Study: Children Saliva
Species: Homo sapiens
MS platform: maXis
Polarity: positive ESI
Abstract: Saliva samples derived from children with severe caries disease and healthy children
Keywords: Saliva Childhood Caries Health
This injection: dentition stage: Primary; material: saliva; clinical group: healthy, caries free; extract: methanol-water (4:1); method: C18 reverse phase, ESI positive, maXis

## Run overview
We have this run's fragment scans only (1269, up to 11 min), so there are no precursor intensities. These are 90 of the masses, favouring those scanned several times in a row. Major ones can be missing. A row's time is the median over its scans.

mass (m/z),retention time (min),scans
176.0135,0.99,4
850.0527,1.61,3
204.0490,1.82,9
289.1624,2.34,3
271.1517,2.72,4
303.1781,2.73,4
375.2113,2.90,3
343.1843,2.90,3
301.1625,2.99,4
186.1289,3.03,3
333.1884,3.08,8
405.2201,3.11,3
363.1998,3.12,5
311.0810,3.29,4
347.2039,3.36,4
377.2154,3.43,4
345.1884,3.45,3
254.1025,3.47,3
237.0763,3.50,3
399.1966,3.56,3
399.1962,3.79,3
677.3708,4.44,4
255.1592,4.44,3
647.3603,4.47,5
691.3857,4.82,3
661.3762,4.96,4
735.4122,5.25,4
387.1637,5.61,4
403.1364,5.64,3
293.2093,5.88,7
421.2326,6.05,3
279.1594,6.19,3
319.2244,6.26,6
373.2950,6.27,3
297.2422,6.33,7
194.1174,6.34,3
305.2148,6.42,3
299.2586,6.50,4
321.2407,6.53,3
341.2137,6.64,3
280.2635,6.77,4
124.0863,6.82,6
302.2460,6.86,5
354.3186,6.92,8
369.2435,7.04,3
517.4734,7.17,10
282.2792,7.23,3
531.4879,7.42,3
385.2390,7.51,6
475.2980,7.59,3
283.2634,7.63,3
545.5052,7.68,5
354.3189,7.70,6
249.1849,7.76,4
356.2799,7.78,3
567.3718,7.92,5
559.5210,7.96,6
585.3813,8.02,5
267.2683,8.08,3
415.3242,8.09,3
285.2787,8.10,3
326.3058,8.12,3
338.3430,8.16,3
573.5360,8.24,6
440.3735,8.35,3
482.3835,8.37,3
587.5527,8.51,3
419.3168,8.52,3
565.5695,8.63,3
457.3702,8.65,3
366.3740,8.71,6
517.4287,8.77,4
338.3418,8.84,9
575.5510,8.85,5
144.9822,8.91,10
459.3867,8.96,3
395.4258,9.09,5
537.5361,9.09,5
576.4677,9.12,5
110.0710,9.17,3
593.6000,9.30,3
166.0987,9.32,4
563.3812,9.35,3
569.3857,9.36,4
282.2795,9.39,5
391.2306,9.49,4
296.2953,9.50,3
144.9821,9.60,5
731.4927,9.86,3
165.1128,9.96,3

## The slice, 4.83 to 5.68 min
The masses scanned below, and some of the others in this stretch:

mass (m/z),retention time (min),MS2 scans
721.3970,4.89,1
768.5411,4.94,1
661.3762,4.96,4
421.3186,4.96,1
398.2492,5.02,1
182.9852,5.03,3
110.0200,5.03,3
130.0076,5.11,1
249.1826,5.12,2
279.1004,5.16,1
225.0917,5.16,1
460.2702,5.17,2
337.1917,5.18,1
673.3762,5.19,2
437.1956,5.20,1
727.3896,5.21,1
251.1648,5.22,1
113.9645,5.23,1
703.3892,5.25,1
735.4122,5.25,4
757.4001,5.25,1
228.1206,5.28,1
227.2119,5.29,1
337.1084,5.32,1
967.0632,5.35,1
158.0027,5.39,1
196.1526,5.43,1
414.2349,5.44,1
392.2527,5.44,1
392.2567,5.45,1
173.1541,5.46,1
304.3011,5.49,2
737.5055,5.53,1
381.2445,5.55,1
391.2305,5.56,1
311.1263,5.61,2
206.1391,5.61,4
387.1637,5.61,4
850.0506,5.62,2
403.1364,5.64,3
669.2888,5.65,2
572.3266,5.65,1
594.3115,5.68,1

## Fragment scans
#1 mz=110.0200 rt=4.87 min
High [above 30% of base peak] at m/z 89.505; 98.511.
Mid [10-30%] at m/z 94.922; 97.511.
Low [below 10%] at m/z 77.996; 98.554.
Likely inorganic or metal-containing ion. A better scan would help confirm this.

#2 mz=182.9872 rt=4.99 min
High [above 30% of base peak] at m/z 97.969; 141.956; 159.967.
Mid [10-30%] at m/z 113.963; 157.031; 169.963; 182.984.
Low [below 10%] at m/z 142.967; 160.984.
Likely inorganic or metal-containing ion.

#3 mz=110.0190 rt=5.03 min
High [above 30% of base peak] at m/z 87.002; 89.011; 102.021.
Likely inorganic or metal-containing ion. A better scan would help confirm this.

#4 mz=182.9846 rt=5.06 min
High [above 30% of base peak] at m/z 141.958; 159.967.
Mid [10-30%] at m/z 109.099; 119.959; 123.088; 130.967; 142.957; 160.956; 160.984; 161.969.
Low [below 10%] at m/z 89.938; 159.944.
Likely inorganic or metal-containing ion. A better scan would help confirm this.

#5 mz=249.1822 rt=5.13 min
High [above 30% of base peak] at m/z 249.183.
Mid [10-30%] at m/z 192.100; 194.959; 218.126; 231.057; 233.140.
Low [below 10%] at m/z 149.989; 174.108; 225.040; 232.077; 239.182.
Ion formula probably C14H26NaO2+. This ion alone may not settle the call.

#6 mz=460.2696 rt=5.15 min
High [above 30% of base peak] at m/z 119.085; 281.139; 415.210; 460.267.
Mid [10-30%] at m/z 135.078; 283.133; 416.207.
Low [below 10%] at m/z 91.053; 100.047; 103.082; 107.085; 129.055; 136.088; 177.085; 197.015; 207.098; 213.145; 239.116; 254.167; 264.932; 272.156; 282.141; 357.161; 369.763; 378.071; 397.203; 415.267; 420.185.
Ion formula probably C26H38NO6+.
Peaks: 107.085 C8H11+; 119.085 C9H11+; 129.055 C6H9O3+; 281.139 C15H21O5+; 283.133 C18H19O3+; 397.203 C24H29O5+; 415.210 C24H31O6+ (loss of C2H7N); 416.207 C23H30NO6+ (loss of C3H8); 460.267 C26H38NO6+ (precursor)

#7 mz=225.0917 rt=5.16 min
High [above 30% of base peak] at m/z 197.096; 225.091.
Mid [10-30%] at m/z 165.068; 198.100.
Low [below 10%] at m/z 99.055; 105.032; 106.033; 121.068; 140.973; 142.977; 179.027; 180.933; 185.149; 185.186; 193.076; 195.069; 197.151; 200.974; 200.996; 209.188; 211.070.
C15H13O2+; most likely C15H12O2 as [M+H]+. No structure assigned.
Chance of each structure for C15H12O2 [M+H]+: 2-ethenyl-3-[(Z)-prop-1-enyl]naphthalene-1,4-dione, C=CC1=C(C=CC)C(=O)c2ccccc2C1=O, p=0.12; 3-(3-methylphenyl)-3H-1-benzofuran-2-one, Cc1cccc(C2C(=O)Oc3ccccc32)c1, p=0.05; 2-(4-ethenyl-3-hydroxyphenyl)benzaldehyde, C=Cc1ccc(-c2ccccc2C=O)cc1O, p=0.03; not listed, p=0.80
Peaks: 197.096 C14H13O+ (loss of CO); 225.091 C15H13O2+ (precursor)

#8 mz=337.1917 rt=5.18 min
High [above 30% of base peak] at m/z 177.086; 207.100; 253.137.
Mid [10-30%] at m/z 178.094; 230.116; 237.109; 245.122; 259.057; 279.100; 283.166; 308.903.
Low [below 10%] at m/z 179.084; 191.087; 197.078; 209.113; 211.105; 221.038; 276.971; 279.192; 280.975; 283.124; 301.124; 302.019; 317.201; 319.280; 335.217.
Ion formula probably C21H25N2O2+. Some main peaks are unassigned, so the spectrum may be mixed.

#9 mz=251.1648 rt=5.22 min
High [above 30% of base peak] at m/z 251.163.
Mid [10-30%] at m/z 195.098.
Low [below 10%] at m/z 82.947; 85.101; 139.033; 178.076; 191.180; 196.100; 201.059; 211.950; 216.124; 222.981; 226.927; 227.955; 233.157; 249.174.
The ion is C15H23O3+. A better scan would help confirm this.

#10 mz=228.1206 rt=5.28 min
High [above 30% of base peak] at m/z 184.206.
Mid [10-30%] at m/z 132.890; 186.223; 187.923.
Ion formula probably C9H19NNaO4+. This ion alone may not settle the call. Some main peaks are unassigned, so the spectrum may be mixed.

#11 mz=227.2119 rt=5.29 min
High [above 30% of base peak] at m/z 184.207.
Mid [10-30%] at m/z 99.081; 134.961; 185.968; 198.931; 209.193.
Ion formula probably C13H27N2O+.
Peaks: 99.081 C6H11O+; 184.207 C12H26N+ (loss of HNCO)

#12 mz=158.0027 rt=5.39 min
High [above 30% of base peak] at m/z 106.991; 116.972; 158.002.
Likely inorganic or metal-containing ion. A better scan would help confirm this.

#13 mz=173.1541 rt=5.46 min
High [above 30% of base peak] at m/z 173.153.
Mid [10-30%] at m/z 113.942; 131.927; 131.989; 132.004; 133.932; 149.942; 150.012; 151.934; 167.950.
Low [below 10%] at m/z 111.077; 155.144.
Ion formula probably C10H21O2+. Some main peaks are unassigned, so the spectrum may be mixed.

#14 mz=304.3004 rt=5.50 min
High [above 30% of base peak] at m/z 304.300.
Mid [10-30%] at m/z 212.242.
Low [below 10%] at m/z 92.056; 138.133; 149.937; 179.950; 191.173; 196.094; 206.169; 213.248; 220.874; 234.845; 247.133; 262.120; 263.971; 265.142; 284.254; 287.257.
Ion formula probably C21H38N+.

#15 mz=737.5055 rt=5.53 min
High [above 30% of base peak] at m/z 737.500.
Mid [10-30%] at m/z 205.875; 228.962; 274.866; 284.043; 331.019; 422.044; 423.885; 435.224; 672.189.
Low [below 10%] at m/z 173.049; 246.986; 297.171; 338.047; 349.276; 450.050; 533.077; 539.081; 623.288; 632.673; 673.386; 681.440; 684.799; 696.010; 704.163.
Ion formula probably C36H74NaO13+. This ion alone may not settle the call.

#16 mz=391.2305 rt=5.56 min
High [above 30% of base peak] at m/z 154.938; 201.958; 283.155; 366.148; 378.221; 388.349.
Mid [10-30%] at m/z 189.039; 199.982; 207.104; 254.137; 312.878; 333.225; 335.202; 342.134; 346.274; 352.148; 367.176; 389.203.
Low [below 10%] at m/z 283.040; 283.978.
Ion formula probably C15H31N6O6+. Some main peaks are unassigned, so the spectrum may be mixed.

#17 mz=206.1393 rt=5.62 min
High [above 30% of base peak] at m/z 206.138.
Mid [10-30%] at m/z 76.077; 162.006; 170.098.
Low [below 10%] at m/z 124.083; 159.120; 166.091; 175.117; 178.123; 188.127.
Ion formula probably C9H20NO4+.

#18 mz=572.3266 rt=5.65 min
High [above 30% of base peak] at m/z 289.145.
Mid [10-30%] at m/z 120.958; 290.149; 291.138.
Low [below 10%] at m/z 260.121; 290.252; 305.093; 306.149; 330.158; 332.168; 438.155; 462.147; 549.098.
Candidate ion formulas, none certain: C29H50NO8S+, score 0.17.

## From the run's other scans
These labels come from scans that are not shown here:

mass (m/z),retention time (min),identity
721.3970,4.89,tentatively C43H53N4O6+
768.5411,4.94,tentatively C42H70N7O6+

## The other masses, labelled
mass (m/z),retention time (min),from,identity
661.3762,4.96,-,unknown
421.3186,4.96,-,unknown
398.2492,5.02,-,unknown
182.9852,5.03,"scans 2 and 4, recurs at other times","probably an inorganic or metal-containing ion (perhaps background, or a peak's tail)"
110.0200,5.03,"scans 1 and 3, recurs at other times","probably an inorganic or metal-containing ion (perhaps background, or a peak's tail)"
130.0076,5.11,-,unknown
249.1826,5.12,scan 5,tentatively C14H26NaO2+
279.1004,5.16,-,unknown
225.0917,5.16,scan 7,probably C15H12O2 [M+H]+
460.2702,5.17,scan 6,tentatively C26H38NO6+
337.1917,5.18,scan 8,tentatively C21H25N2O2+ (the spectrum may be mixed)
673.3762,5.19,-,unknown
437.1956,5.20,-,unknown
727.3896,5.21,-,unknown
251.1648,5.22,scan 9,probably C15H23O3+
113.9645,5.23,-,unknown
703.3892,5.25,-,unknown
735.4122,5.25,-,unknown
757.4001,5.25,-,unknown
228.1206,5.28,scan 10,tentatively C9H19NNaO4+ (the spectrum may be mixed)
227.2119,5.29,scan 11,tentatively C13H27N2O+
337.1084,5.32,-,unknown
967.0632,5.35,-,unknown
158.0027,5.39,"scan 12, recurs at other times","probably an inorganic or metal-containing ion (perhaps background, or a peak's tail)"
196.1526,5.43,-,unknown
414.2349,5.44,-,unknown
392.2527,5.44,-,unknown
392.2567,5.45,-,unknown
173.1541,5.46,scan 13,tentatively C10H21O2+ (the spectrum may be mixed)
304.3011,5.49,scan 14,tentatively C21H38N+
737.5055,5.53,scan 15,tentatively C36H74NaO13+
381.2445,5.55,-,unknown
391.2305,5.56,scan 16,tentatively C15H31N6O6+ (the spectrum may be mixed)
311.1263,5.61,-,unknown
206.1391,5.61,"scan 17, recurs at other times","tentatively C9H20NO4+ (perhaps background, or a peak's tail)"
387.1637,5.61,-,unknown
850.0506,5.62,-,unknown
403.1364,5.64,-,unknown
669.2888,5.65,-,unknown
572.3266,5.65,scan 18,unknown
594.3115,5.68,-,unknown